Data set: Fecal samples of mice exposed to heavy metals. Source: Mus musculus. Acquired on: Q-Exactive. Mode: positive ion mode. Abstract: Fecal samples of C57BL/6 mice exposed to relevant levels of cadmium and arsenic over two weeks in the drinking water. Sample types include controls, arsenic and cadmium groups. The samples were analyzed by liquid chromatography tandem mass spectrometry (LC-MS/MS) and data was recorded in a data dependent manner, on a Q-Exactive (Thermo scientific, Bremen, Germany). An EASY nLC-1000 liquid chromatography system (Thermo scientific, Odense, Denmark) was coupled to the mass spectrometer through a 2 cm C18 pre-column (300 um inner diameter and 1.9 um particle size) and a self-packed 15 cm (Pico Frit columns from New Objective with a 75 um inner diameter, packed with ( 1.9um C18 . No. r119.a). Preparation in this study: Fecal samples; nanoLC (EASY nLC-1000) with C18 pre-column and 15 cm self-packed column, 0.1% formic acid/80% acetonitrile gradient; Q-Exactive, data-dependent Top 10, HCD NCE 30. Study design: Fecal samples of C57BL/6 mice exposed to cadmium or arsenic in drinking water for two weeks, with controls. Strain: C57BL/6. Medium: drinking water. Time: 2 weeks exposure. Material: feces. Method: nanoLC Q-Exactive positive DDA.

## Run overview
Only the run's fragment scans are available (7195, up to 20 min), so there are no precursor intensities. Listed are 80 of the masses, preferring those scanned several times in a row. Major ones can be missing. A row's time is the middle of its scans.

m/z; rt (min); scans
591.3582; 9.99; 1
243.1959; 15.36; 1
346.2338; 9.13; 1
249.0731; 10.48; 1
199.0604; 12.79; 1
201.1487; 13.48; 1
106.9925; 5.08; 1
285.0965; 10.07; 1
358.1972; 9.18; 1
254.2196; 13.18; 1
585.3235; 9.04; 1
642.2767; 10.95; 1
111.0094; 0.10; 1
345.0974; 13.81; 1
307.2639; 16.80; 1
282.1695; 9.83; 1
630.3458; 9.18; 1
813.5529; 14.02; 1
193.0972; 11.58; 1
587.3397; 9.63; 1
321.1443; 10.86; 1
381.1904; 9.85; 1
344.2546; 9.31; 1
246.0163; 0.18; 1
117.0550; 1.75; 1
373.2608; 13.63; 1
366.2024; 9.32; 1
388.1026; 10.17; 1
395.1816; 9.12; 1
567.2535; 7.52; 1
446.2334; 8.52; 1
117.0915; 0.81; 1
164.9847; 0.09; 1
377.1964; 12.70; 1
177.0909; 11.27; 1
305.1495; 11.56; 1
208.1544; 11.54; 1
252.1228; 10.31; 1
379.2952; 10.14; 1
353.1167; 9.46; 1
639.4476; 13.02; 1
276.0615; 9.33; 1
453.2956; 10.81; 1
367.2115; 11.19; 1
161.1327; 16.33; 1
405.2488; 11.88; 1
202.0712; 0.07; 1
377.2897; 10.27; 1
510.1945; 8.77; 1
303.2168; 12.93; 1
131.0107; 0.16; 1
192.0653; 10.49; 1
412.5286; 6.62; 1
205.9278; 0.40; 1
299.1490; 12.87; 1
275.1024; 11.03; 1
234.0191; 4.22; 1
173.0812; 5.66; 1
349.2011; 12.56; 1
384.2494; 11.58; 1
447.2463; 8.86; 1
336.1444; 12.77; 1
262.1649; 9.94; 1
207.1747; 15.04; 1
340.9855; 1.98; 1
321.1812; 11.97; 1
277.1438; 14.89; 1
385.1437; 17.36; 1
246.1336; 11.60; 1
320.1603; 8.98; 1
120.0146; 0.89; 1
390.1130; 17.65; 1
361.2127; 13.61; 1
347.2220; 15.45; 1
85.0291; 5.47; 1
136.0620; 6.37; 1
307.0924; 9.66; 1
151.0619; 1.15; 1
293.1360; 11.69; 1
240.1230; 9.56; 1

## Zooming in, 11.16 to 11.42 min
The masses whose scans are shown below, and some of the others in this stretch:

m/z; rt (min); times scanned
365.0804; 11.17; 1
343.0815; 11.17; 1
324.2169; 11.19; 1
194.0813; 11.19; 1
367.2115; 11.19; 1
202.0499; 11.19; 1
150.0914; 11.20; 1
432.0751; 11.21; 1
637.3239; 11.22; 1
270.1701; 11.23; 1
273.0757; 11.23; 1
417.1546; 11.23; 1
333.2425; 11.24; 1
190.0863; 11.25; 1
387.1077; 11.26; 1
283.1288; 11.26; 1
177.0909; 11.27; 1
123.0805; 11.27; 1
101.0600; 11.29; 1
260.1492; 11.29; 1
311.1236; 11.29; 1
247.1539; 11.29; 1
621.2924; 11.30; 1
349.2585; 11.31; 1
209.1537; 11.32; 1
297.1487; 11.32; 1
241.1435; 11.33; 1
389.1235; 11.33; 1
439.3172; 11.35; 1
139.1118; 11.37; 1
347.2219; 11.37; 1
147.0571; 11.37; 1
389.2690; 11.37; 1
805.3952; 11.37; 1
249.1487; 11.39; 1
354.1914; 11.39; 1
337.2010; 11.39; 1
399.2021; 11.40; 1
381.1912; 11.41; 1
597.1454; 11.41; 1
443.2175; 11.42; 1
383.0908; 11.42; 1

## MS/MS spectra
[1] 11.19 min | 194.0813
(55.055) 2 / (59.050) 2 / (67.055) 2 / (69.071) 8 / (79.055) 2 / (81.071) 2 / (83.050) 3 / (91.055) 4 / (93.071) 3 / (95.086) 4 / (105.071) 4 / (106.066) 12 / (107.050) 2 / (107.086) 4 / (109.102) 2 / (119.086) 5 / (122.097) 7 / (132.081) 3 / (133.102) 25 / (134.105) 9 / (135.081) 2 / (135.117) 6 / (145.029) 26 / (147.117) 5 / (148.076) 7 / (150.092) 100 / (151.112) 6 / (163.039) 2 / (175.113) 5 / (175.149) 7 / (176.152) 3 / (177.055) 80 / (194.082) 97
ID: Composition C10H12NO3+; not identified further. Estimated probability 0.99.
Fragment ions:
  69.071 = C5H9+
  105.071 = C8H9+
  106.066 = C7H8N+
  107.086 = C8H11+
  119.086 = C9H11+
  122.097 = C8H12N+
  145.029 = C9H5O2+
  148.076 = C9H10NO+
  150.092 = C9H12NO+
  177.055 = C10H9O3+
  194.082 = C10H12NO3+ (precursor)

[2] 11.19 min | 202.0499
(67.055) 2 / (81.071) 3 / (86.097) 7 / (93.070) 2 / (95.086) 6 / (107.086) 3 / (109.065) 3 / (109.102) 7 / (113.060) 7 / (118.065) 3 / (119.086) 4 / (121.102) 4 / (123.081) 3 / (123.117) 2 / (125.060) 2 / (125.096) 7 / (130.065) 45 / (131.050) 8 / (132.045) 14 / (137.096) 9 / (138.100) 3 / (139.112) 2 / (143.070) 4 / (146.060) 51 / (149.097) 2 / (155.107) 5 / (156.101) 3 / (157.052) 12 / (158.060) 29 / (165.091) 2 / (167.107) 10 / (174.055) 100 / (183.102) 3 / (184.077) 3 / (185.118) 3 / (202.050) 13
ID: C11H8NO3+; most likely C11H7NO3 as [M+H]+. No structure assigned. Estimated probability 0.82.
Fragment ions:
  130.065 = C9H8N+
  131.050 = C9H7O+
  132.045 = C8H6NO+
  146.060 = C9H8NO+
  157.052 = C10H7NO+•
  158.060 = C10H8NO+
  174.055 = C10H8NO2+
  202.050 = C11H8NO3+ (precursor)

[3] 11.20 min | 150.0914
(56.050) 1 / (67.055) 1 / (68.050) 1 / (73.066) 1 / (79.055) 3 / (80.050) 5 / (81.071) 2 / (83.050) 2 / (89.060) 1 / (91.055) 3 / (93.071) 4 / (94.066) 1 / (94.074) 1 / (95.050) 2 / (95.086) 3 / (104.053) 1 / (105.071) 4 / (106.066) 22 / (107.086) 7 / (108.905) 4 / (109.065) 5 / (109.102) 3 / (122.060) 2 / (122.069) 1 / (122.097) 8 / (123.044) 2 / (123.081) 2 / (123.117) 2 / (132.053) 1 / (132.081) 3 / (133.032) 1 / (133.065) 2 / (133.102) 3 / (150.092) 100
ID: Composition C9H12NO+; not identified further. Estimated probability 1.00.
Fragment ions:
  67.055 = C5H7+
  79.055 = C6H7+
  80.050 = C5H6N+
  81.071 = C6H9+
  83.050 = C5H7O+
  91.055 = C7H7+
  93.071 = C7H9+
  94.066 = C6H8N+
  95.050 = C6H7O+
  95.086 = C7H11+
  105.071 = C8H9+
  106.066 = C7H8N+
  107.086 = C8H11+
  109.065 = C7H9O+
  122.060 = C7H8NO+
  122.097 = C8H12N+
  123.081 = C8H11O+
  132.081 = C9H10N+
  133.065 = C9H9O+
  150.092 = C9H12NO+ (precursor)

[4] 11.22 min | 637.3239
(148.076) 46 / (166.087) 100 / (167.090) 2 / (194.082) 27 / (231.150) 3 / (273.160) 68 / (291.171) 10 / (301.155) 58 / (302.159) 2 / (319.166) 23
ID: Ion formula probably C34H45N4O8+. Estimated probability 0.51.
Fragment ions:
  148.076 = C9H10NO+
  166.087 = C9H12NO2+
  194.082 = C10H12NO3+
  273.160 = C16H21N2O2+
  291.171 = C16H23N2O3+
  301.155 = C17H21N2O3+
  319.166 = C17H23N2O4+

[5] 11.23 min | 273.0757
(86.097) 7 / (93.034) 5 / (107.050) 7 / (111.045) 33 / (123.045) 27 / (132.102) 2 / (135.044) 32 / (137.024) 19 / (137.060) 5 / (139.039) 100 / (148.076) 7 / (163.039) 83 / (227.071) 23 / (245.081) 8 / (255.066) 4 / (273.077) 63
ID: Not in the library, but it fragments like Dihydrodaidzein (O=C1c2ccc(O)cc2OCC1c1ccc(O)cc1) offset by +15.9949 = +O. That gives C15H12O5 ([M+H]+). Probably an extra oxygen (hydroxylated or oxidized form); the site is not known. The formula is firmer than the structure.
Fragment ions:
  93.034 = C6H5O+
  107.050 = C7H7O+
  111.045 = C6H7O2+
  123.045 = C7H7O2+
  135.044 = C8H7O2+
  137.024 = C7H5O3+
  137.060 = C8H9O2+
  139.039 = C7H7O3+
  163.039 = C9H7O3+
  227.071 = C14H11O3+
  245.081 = C14H13O4+
  255.066 = C15H11O4+
  273.077 = C15H13O5+ (precursor)

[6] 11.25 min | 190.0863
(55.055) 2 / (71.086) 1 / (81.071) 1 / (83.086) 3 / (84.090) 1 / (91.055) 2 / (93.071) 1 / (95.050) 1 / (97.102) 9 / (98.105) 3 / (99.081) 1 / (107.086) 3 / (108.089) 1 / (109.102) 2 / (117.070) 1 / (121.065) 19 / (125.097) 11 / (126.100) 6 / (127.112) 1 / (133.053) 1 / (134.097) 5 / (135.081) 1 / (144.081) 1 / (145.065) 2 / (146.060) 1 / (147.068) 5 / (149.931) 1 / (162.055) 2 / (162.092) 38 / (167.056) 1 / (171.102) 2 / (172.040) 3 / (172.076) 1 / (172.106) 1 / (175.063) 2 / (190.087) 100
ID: C11H12NO2+; most likely C11H11NO2 as [M+H]+. No structure assigned. This scan alone may not settle the call. Estimated probability 0.71.
Fragment ions:
  55.055 = C4H7+
  91.055 = C7H7+
  107.086 = C8H11+
  121.065 = C8H9O+
  134.097 = C9H12N+
  145.065 = C10H9O+
  147.068 = C9H9NO+•
  162.055 = C9H8NO2+
  162.092 = C10H12NO+
  190.087 = C11H12NO2+ (precursor)

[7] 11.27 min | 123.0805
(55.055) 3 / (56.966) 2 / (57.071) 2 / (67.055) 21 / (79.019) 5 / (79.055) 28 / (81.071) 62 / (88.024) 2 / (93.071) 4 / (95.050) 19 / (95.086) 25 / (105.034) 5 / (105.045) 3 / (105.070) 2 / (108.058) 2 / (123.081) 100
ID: Composition C8H11O+; not identified further. Estimated probability 1.00.
Fragment ions:
  55.055 = C4H7+
  67.055 = C5H7+
  79.019 = C5H3O+
  79.055 = C6H7+
  81.071 = C6H9+
  93.071 = C7H9+
  95.050 = C6H7O+
  95.086 = C7H11+
  123.081 = C8H11O+ (precursor)

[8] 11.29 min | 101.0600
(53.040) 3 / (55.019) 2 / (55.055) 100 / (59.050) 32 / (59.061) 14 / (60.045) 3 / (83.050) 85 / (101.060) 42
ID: Composition C5H9O2+; not identified further. Estimated probability 1.00. Class: Lactones. May be an in-source fragment.
Fragment ions:
  55.055 = C4H7+
  59.050 = C3H7O+
  83.050 = C5H7O+
  101.060 = C5H9O2+ (precursor)

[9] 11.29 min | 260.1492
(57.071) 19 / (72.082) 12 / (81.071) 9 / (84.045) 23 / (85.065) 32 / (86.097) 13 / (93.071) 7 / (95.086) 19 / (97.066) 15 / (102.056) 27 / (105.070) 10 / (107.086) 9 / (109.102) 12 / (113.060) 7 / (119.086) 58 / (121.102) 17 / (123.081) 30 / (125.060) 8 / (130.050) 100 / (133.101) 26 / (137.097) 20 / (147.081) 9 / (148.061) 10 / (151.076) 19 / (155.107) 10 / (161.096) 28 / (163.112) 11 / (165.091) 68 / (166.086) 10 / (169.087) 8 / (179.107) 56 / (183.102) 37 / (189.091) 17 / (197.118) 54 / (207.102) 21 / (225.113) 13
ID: Composition C12H22NO5+; not identified further. Estimated probability 1.00.
Fragment ions:
  57.071 = C4H9+
  81.071 = C6H9+
  85.065 = C5H9O+
  93.071 = C7H9+
  95.086 = C7H11+
  97.066 = C6H9O+
  105.070 = C8H9+
  107.086 = C8H11+
  109.102 = C8H13+
  113.060 = C6H9O2+
  119.086 = C9H11+
  121.102 = C9H13+
  123.081 = C8H11O+
  125.060 = C7H9O2+
  133.101 = C10H13+
  137.097 = C9H13O+
  147.081 = C10H11O+
  151.076 = C9H11O2+
  155.107 = C9H15O2+
  161.096 = C11H13O+
  163.112 = C11H15O+
  165.091 = C10H13O2+
  169.087 = C9H13O3+
  179.107 = C11H15O2+
  183.102 = C10H15O3+
  189.091 = C12H13O2+
  197.118 = C11H17O3+
  207.102 = C12H15O3+
  225.113 = C12H17O4+

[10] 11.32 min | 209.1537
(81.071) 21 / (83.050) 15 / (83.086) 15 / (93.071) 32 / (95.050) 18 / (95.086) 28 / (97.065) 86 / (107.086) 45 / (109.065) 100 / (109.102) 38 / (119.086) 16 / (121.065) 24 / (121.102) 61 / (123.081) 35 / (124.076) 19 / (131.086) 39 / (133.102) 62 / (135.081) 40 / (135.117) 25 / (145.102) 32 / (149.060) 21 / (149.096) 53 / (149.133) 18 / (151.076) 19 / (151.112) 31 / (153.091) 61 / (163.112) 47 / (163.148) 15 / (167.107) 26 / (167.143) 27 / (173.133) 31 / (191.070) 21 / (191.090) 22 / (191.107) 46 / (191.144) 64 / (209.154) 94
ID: Composition C13H21O2+; not identified further. Estimated probability 1.00.
Fragment ions:
  81.071 = C6H9+
  83.050 = C5H7O+
  83.086 = C6H11+
  93.071 = C7H9+
  95.050 = C6H7O+
  95.086 = C7H11+
  97.065 = C6H9O+
  107.086 = C8H11+
  109.065 = C7H9O+
  109.102 = C8H13+
  119.086 = C9H11+
  121.065 = C8H9O+
  121.102 = C9H13+
  123.081 = C8H11O+
  131.086 = C10H11+
  133.102 = C10H13+
  135.081 = C9H11O+
  135.117 = C10H15+
  145.102 = C11H13+
  149.096 = C10H13O+
  149.133 = C11H17+
  151.076 = C9H11O2+
  151.112 = C10H15O+
  153.091 = C9H13O2+
  163.112 = C11H15O+
  163.148 = C12H19+
  167.107 = C10H15O2+
  167.143 = C11H19O+
  173.133 = C13H17+
  191.144 = C13H19O+
  209.154 = C13H21O2+ (precursor)

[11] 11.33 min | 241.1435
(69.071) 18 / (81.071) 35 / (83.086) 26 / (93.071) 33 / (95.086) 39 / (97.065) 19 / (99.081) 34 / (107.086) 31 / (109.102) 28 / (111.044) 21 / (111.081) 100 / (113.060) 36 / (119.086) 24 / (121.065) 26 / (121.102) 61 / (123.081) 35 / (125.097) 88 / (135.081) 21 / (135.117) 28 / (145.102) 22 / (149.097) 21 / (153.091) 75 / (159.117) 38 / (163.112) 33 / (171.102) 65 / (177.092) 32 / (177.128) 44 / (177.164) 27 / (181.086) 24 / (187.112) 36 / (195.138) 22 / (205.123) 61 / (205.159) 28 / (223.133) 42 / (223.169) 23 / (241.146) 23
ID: C13H21O4+; most likely C13H20O4 as [M+H]+. No structure assigned. Estimated probability 0.82.
Fragment ions:
  69.071 = C5H9+
  81.071 = C6H9+
  83.086 = C6H11+
  93.071 = C7H9+
  95.086 = C7H11+
  97.065 = C6H9O+
  99.081 = C6H11O+
  107.086 = C8H11+
  109.102 = C8H13+
  111.044 = C6H7O2+
  111.081 = C7H11O+
  113.060 = C6H9O2+
  119.086 = C9H11+
  121.065 = C8H9O+
  121.102 = C9H13+
  123.081 = C8H11O+
  125.097 = C8H13O+
  135.081 = C9H11O+
  135.117 = C10H15+
  145.102 = C11H13+
  149.097 = C10H13O+
  153.091 = C9H13O2+
  159.117 = C12H15+
  163.112 = C11H15O+
  171.102 = C9H15O3+
  177.092 = C11H13O2+
  177.128 = C12H17O+
  181.086 = C10H13O3+
  187.112 = C13H15O+
  195.138 = C12H19O2+
  205.123 = C13H17O2+
  223.133 = C13H19O3+
  241.146 = C13H21O4+ (precursor)

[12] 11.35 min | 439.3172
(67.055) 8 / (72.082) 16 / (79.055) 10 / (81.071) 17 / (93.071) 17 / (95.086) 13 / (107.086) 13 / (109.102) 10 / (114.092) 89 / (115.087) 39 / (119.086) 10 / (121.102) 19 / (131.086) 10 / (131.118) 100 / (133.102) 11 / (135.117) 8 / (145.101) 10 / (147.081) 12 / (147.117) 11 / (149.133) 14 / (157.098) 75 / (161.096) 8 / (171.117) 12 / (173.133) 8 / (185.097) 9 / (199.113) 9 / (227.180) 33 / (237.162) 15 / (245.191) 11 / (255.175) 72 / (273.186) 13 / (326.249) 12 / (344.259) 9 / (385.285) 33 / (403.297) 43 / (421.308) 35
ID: C24H43N2O5+; most likely C24H42N2O5 as [M+H]+. No structure assigned. Estimated probability 0.87.
Fragment ions:
  67.055 = C5H7+
  72.082 = C4H10N+
  79.055 = C6H7+
  81.071 = C6H9+
  93.071 = C7H9+
  95.086 = C7H11+
  107.086 = C8H11+
  109.102 = C8H13+
  114.092 = C6H12NO+
  115.087 = C5H11N2O+
  119.086 = C9H11+
  121.102 = C9H13+
  131.086 = C10H11+
  131.118 = C6H15N2O+
  133.102 = C10H13+
  135.117 = C10H15+
  145.101 = C11H13+
  147.081 = C10H11O+
  147.117 = C11H15+
  149.133 = C11H17+
  157.098 = C7H13N2O2+
  161.096 = C11H13O+
  171.117 = C13H15+
  173.133 = C13H17+
  185.097 = C13H13O+
  199.113 = C14H15O+
  227.180 = C17H23+
  237.162 = C13H21N2O2+
  245.191 = C17H25O+
  326.249 = C22H32NO+
  344.259 = C22H34NO2+
  385.285 = C24H37N2O2+
  403.297 = C24H39N2O3+
  421.308 = C24H41N2O4+

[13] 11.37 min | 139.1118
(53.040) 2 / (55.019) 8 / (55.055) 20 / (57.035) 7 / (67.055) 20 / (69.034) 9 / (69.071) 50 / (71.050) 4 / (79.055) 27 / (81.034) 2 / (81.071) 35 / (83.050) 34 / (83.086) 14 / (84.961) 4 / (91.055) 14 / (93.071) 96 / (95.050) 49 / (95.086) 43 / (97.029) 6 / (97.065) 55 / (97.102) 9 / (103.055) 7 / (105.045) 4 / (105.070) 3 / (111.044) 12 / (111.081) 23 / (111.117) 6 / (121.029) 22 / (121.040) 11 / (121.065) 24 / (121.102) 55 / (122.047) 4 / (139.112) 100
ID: Composition C9H15O+; not identified further. Estimated probability 1.00.
Fragment ions:
  55.019 = C3H3O+
  55.055 = C4H7+
  57.035 = C3H5O+
  67.055 = C5H7+
  69.034 = C4H5O+
  69.071 = C5H9+
  79.055 = C6H7+
  81.071 = C6H9+
  83.050 = C5H7O+
  83.086 = C6H11+
  91.055 = C7H7+
  93.071 = C7H9+
  95.050 = C6H7O+
  95.086 = C7H11+
  97.065 = C6H9O+
  97.102 = C7H13+
  111.081 = C7H11O+
  111.117 = C8H15+
  121.102 = C9H13+
  139.112 = C9H15O+ (precursor)

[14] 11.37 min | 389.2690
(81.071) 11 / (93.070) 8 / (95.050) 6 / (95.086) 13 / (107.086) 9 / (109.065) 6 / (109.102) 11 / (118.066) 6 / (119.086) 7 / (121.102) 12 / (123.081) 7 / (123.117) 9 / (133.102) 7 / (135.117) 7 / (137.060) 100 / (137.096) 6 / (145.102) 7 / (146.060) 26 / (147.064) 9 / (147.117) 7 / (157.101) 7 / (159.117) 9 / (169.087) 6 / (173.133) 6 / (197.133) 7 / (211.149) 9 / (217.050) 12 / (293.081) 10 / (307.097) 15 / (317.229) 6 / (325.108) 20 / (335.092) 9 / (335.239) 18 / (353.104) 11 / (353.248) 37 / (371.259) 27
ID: Composition C24H37O4+; not identified further. Estimated probability 0.99. Class: Steroids and steroid derivatives.
Fragment ions:
  81.071 = C6H9+
  93.070 = C7H9+
  95.050 = C6H7O+
  95.086 = C7H11+
  107.086 = C8H11+
  109.065 = C7H9O+
  109.102 = C8H13+
  119.086 = C9H11+
  121.102 = C9H13+
  123.081 = C8H11O+
  123.117 = C9H15+
  133.102 = C10H13+
  135.117 = C10H15+
  137.060 = C8H9O2+
  137.096 = C9H13O+
  145.102 = C11H13+
  147.117 = C11H15+
  157.101 = C12H13+
  159.117 = C12H15+
  169.087 = C9H13O3+
  173.133 = C13H17+
  197.133 = C15H17+
  211.149 = C16H19+
  317.229 = C24H29+
  335.239 = C24H31O+
  353.248 = C24H33O2+
  371.259 = C24H35O3+
Structure candidates, most likely first:
  3,12-Diketocholanic acid, CC(CCC(=O)O)C1CCC2C3CCC4CC(=O)CCC4(C)C3CC(=O)C12C as [M+H]+, p=0.25
  9(11),(5beta)-Cholenic acid-3alpha-ol-12-one, CC(CCC(=O)O)C1CCC2C3CCC4CC(O)CCC4(C)C3=CC(=O)C12C as [M+H]+, p=0.08
  7-Ketodeoxycholic acid, CC(CCC(=O)O)C1CCC2C3C(=O)CC4CC(O)CCC4(C)C3CC(O)C12C as [M+H-H2O]+, p=0.05
  7alpha-hydroxy-3-oxochol-4-en-24-oate, CC(CCC(=O)O)C1CCC2C3C(O)CC4=CC(=O)CCC4(C)C3CCC12C as [M+H]+, p=0.03
  something else, p=0.59

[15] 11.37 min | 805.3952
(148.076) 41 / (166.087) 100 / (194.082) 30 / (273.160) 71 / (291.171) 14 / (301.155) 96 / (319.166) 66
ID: Ion formula probably C45H53N6O8+. Estimated probability 0.62. Class: Peptidomimetics.
Fragment ions:
  148.076 = C9H10NO+
  166.087 = C9H12NO2+
  194.082 = C10H12NO3+
  273.160 = C16H21N2O2+
  291.171 = C16H23N2O3+
  301.155 = C17H21N2O3+
Structure candidates for C45H52N6O8 [M+H]+, most likely first:
  CCC(C)C1NC(=O)COC(=O)C(Cc2ccccc2)NC(=O)C(Cc2c[nH]c3ccccc23)NC(=O)C(Cc2c[nH]c3ccccc23)NC(=O)C(CC(C)C)OC1=O (in silico), p=0.19
  something else, p=0.81

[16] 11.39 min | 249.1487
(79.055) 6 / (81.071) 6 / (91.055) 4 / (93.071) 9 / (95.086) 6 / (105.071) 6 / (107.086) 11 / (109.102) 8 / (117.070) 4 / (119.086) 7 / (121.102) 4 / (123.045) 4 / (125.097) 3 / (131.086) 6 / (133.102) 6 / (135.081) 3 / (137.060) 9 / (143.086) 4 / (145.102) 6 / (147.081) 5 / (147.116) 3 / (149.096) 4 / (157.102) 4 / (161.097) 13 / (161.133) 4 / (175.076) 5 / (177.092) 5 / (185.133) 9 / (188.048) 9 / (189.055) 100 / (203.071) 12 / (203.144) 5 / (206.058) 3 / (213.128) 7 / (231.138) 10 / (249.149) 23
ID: C15H21O3+; most likely C15H20O3 as [M+H]+. No structure assigned. Much of the strong signal is not assigned to this ion.

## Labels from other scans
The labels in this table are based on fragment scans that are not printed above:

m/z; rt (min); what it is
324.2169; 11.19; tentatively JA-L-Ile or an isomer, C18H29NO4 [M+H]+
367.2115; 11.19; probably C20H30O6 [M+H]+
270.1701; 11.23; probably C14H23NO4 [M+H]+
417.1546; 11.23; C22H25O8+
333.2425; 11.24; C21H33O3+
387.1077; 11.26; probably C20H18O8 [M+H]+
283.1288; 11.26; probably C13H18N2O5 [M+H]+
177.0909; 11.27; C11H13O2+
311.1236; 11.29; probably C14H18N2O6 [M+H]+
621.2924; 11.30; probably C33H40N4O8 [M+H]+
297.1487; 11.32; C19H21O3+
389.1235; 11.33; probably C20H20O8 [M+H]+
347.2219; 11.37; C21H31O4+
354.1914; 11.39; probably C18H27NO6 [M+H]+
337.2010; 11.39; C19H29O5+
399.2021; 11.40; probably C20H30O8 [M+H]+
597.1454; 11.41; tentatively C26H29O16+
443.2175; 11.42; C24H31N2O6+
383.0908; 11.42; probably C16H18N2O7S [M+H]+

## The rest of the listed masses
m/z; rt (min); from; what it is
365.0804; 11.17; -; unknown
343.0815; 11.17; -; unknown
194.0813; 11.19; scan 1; C10H12NO3+
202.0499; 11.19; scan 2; probably C11H7NO3 [M+H]+
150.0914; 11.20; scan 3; C9H12NO+
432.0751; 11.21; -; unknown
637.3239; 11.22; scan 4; tentatively C34H45N4O8+
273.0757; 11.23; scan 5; probably C15H12O5 [M+H]+
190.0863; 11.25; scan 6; probably C11H11NO2 [M+H]+
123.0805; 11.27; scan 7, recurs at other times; C8H11O+ (perhaps background, or a peak's tail)
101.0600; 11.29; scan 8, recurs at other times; C5H9O2+ (perhaps background, or a peak's tail)
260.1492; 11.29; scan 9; C12H22NO5+
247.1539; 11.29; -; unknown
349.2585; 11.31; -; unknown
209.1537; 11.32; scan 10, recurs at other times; C13H21O2+ (perhaps background, or a peak's tail)
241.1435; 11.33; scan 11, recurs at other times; probably C13H20O4 [M+H]+ (perhaps background, or a peak's tail)
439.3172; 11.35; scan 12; probably C24H42N2O5 [M+H]+
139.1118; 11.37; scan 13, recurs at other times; C9H15O+ (perhaps background, or a peak's tail)
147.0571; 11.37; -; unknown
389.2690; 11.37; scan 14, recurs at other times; C24H37O4+ (perhaps background, or a peak's tail)
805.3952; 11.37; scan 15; tentatively C45H53N6O8+
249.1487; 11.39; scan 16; probably C15H20O3 [M+H]+ (the spectrum may be mixed)
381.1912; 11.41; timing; probably [M+H-H2O]+ of the molecule that gives 399.2021 (C20H30O8)

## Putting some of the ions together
- At 11.40 min, 2 masses probably come from one molecule, C20H30O8: 399.2021 [M+H]+ and 381.1912 [M+H-H2O]+.